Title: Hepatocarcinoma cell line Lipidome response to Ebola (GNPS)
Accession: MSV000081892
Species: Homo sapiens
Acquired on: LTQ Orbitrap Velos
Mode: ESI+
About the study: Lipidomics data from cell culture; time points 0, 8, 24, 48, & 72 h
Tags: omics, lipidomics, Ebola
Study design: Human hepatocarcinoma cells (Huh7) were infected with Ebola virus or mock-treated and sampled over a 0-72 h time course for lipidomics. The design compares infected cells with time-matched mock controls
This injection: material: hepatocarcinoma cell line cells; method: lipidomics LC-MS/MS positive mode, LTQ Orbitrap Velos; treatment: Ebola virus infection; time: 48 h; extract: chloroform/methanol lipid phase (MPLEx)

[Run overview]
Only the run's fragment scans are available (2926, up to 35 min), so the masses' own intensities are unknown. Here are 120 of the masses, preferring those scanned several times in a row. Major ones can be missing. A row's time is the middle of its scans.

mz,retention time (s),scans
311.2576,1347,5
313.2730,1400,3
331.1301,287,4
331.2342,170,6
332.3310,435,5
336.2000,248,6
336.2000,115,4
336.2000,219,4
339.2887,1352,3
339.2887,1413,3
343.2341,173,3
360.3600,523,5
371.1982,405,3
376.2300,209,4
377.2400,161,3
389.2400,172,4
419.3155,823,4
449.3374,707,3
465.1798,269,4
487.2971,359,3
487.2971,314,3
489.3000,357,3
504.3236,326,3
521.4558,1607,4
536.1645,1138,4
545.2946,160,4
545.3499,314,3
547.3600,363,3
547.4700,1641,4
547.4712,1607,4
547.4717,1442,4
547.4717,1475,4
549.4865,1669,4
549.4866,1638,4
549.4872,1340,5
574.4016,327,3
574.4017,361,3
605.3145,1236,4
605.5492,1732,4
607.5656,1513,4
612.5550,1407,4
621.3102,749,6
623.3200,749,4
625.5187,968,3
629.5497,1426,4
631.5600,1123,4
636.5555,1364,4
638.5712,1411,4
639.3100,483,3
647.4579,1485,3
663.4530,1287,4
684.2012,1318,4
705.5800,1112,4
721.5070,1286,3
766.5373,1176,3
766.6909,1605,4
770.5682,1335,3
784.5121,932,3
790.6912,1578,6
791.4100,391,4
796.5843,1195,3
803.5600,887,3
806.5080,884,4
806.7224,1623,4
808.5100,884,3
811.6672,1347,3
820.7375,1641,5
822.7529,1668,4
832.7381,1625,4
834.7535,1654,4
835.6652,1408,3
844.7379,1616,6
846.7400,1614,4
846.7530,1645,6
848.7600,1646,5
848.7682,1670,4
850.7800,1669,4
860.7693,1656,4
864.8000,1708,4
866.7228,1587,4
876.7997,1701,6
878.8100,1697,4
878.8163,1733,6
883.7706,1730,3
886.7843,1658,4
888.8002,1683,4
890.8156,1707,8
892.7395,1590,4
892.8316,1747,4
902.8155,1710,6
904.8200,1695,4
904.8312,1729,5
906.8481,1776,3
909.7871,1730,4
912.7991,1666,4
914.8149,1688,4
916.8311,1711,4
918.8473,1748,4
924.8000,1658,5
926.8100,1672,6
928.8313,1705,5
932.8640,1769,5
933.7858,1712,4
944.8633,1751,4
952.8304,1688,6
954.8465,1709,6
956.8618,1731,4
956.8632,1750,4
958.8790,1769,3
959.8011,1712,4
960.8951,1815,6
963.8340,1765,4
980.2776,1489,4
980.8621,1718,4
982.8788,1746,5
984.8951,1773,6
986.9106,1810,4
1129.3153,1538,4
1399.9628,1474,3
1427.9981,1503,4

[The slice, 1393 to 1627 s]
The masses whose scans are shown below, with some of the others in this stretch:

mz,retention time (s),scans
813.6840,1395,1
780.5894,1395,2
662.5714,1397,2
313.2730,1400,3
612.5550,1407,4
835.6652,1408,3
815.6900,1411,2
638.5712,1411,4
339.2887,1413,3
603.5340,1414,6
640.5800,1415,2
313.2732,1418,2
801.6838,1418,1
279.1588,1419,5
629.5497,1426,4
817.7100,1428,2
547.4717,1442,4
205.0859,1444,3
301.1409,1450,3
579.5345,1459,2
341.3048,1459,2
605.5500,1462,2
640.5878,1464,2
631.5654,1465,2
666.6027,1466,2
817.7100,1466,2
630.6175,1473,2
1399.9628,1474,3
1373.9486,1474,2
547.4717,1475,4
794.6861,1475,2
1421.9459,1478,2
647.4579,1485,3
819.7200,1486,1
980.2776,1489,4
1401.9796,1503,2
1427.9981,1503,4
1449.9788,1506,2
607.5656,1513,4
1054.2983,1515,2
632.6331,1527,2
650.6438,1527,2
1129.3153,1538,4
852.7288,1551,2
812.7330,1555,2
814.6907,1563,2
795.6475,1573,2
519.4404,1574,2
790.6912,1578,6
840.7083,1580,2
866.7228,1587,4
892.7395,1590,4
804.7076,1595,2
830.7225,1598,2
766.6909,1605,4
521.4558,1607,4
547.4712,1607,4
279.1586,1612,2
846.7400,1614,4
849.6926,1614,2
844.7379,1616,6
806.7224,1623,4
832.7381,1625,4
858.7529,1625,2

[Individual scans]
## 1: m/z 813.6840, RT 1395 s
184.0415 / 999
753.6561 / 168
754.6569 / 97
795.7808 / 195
Composition C47H94N2O6P+; not identified further. This ion alone may not settle the call. Some main peaks are unassigned, so the spectrum may be mixed.

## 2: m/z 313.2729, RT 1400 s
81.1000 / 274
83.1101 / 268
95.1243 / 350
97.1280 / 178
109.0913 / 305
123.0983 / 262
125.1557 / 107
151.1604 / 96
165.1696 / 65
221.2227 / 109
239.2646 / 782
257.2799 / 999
Composition C19H37O3+; not identified further. A better scan would help confirm this. Some main peaks are unassigned, so the spectrum may be mixed.

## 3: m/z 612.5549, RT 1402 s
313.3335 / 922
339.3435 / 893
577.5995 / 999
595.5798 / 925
Tentative composition C37H74NO5+. A better scan would help confirm this.

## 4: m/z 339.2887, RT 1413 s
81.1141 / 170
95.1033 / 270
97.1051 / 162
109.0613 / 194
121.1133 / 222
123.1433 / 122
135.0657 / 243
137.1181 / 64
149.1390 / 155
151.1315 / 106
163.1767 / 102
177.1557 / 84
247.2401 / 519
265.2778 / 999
Composition C21H39O3+; not identified further. A better scan would help confirm this. Some main peaks are unassigned, so the spectrum may be mixed.

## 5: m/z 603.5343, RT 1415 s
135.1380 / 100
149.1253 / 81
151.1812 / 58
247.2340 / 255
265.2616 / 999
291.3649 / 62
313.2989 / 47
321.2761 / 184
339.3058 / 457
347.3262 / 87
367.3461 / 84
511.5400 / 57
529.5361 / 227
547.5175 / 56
Tentative composition C39H71O4+. Some main peaks are unassigned, so the spectrum may be mixed.

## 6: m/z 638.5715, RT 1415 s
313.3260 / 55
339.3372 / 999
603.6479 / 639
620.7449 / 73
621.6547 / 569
Composition C39H76NO5+; not identified further. A better scan would help confirm this. Some main peaks are unassigned, so the spectrum may be mixed.

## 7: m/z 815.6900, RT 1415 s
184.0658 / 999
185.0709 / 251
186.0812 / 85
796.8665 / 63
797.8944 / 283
A weak lead: SM 42:2;O2, C47H93N2O6P, [M+H]+. What was isolated is the M+2 isotope of that ion. (p = 0.68)

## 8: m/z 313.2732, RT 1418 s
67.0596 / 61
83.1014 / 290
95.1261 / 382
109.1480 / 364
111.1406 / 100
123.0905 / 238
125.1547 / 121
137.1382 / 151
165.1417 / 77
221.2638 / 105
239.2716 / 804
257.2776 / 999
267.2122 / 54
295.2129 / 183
Composition C19H37O3+; not identified further. A better scan would help confirm this. Some main peaks are unassigned, so the spectrum may be mixed.

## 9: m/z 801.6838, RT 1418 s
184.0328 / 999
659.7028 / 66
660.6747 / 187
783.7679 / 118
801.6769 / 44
Tentative composition C46H94N2O6P+.

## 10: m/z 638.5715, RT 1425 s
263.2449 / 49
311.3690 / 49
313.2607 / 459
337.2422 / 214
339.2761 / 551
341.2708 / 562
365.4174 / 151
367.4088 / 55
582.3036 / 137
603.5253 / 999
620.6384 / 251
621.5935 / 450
Tentative composition C39H76NO5+.

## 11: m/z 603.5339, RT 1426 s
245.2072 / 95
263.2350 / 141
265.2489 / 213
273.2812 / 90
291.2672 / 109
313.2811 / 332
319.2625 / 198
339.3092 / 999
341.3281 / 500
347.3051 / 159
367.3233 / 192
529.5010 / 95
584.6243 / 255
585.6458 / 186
Tentative composition C39H71O4+. Some main peaks are unassigned, so the spectrum may be mixed.

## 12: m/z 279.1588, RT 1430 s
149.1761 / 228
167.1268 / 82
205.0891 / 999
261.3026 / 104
Tentative composition C16H23O4+. Some main peaks are unassigned, so the spectrum may be mixed.

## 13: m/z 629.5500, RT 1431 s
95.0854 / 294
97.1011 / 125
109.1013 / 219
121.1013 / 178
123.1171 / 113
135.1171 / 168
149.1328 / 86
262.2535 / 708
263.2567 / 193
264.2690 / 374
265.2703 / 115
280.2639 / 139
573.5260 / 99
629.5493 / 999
Tentative composition C41H73O4+.

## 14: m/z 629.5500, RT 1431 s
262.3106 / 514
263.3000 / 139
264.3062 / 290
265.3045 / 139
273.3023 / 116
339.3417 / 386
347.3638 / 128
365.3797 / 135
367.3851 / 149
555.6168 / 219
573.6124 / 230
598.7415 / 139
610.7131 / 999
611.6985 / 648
Composition C41H73O4+; not identified further. A better scan would help confirm this. Some main peaks are unassigned, so the spectrum may be mixed.

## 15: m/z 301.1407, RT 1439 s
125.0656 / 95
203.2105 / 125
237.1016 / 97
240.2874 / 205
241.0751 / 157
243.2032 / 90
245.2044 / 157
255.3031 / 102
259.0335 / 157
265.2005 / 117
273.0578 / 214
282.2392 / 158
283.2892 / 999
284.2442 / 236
Tentative composition C16H22NaO4+. A better scan would help confirm this. Some main peaks are unassigned, so the spectrum may be mixed.

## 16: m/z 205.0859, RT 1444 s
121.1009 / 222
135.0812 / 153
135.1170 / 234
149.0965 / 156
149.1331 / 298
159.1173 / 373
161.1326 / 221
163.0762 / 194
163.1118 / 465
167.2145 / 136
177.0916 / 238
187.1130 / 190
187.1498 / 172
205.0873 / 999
Composition C12H13O3+; not identified further. A better scan would help confirm this.

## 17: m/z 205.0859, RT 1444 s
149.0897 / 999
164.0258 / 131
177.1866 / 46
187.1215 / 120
Tentative composition C12H13O3+. A better scan would help confirm this. Some main peaks are unassigned, so the spectrum may be mixed.

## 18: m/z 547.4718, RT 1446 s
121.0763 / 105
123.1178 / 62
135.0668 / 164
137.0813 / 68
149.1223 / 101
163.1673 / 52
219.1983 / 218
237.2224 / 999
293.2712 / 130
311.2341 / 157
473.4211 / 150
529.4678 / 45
Tentative composition C35H63O4+.

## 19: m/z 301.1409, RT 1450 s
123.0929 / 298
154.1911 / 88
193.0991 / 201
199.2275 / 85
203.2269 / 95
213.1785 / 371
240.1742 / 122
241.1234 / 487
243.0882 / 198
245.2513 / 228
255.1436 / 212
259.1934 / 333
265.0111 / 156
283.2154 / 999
Composition C16H22NaO4+; not identified further. This ion alone may not settle the call. Some main peaks are unassigned, so the spectrum may be mixed.

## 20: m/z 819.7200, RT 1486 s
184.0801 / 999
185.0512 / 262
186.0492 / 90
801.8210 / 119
Tentative composition C47H98N2O6P+. What was isolated is the M+2 isotope of that ion.

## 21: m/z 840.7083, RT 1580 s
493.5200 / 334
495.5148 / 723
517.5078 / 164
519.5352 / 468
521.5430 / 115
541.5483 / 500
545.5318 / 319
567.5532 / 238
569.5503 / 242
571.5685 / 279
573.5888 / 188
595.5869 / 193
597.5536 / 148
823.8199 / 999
Composition C53H94NO6+; not identified further. A better scan would help confirm this.

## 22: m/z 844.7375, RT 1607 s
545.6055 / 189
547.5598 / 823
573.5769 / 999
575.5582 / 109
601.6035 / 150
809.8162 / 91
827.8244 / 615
Tentative composition C53H98NO6+. A better scan would help confirm this.

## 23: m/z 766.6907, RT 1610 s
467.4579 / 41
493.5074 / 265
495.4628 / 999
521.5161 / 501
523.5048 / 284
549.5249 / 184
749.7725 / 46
Tentative composition C47H92NO6+.

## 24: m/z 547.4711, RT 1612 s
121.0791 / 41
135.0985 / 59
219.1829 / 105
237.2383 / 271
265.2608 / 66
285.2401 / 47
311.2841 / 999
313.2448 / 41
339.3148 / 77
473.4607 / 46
Composition C35H63O4+; not identified further. A better scan would help confirm this. Some main peaks are unassigned, so the spectrum may be mixed.

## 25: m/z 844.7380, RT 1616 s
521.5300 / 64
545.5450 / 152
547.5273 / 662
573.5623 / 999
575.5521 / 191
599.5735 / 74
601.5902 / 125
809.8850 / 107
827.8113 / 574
Tentative composition C53H98NO6+. A better scan would help confirm this.

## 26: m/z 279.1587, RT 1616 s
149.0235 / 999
Likely formula C16H22O4 ([M+H]+, ion C16H23O4+). (p = 0.77). Class: Benzene and substituted derivatives.
Candidates for C16H22O4 [M+H]+, with the chance of each:
Dibutyl phthalate, CCCCOC(=O)c1ccccc1C(=O)OCCCC (27%)
Diisobutyl phthalate, CC(C)COC(=O)c1ccccc1C(=O)OCC(C)C (5%)
Octyl hydrogen phthalate, CCCCCCCCOC(=O)c1ccccc1C(=O)O (5%)
something else (63%)
Assigned peaks:
m/z 149.0235 C8H5O3+ loss of C8H18O

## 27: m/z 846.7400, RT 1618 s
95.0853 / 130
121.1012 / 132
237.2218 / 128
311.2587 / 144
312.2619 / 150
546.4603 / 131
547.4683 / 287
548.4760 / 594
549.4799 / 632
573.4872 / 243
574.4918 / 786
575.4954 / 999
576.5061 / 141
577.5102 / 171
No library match. No formula scored well. Low-mass fragments fit 121.1012 C9H13+, 95.0853 C7H11+.

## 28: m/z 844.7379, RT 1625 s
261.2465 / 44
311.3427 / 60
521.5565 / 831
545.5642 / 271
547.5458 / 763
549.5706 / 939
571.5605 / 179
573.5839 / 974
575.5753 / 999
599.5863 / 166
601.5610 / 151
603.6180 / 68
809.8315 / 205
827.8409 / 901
Tentative composition C53H98NO6+.

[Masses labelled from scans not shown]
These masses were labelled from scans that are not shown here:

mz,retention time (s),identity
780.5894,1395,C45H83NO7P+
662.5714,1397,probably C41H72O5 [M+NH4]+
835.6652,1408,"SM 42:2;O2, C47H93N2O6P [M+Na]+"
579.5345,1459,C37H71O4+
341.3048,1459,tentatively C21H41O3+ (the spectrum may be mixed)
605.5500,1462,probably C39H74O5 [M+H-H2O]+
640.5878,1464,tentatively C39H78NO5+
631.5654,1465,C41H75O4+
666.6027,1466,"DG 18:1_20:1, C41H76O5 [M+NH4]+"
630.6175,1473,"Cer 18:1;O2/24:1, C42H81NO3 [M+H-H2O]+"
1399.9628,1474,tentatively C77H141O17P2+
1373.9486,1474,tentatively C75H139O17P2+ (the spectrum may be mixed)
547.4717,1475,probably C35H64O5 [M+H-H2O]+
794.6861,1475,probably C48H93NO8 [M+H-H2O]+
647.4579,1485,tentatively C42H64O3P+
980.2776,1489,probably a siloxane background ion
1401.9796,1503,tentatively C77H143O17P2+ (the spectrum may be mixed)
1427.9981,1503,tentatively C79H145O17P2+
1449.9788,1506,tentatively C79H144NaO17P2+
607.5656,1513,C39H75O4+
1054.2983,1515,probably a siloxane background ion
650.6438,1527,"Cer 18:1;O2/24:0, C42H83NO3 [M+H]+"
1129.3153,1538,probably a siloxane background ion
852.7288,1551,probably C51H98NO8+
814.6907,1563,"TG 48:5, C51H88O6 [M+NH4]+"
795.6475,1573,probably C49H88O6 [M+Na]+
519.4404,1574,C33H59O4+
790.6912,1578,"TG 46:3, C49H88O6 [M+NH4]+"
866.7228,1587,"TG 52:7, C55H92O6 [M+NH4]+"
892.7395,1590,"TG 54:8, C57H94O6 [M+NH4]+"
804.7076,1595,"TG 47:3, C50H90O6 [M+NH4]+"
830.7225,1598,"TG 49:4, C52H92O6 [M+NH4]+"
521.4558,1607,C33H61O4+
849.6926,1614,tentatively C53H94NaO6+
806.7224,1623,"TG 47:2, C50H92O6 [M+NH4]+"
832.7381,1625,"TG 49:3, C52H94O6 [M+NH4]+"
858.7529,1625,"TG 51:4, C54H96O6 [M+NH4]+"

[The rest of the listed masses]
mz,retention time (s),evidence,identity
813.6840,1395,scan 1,probably C47H94N2O6P+ (the spectrum may be mixed)
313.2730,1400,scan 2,probably C19H37O3+ (the spectrum may be mixed)
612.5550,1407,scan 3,tentatively C37H74NO5+
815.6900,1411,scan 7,perhaps an isotope peak of C47H94N2O6P+
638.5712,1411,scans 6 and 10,probably C39H76NO5+ (the spectrum may be mixed)
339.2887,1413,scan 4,probably C21H39O3+ (the spectrum may be mixed)
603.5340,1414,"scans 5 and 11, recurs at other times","tentatively C39H71O4+ (the spectrum may be mixed) (perhaps background, or a peak's tail)"
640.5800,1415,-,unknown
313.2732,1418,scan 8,probably C19H37O3+ (the spectrum may be mixed)
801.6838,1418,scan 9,tentatively C46H94N2O6P+
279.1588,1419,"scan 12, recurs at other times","tentatively C16H23O4+ (the spectrum may be mixed) (perhaps background, or a peak's tail)"
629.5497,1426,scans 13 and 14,tentatively C41H73O4+
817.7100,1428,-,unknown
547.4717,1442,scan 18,tentatively C35H63O4+
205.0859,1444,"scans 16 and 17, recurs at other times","probably C12H13O3+ (perhaps background, or a peak's tail)"
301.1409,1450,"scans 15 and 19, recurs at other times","tentatively C16H22NaO4+ (the spectrum may be mixed) (perhaps background, or a peak's tail)"
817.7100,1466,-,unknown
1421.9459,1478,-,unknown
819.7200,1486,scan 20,perhaps an isotope peak of C47H98N2O6P+
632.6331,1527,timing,probably [M+H-H2O]+ of the molecule that gives 650.6438 (Cer 18:1;O2/24:0)
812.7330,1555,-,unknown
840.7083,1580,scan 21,probably C53H94NO6+
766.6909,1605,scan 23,tentatively C47H92NO6+
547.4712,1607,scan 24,probably C35H63O4+ (the spectrum may be mixed)
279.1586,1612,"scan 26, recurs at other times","probably C16H22O4 [M+H]+ (perhaps background, or a peak's tail)"
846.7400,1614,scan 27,unknown
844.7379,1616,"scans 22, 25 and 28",tentatively C53H98NO6+

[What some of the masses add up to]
- At 1527 s, 2 masses probably come from one molecule, Cer 18:1;O2/24:0 (C42H83NO3): 650.6438 [M+H]+ and 632.6331 [M+H-H2O]+.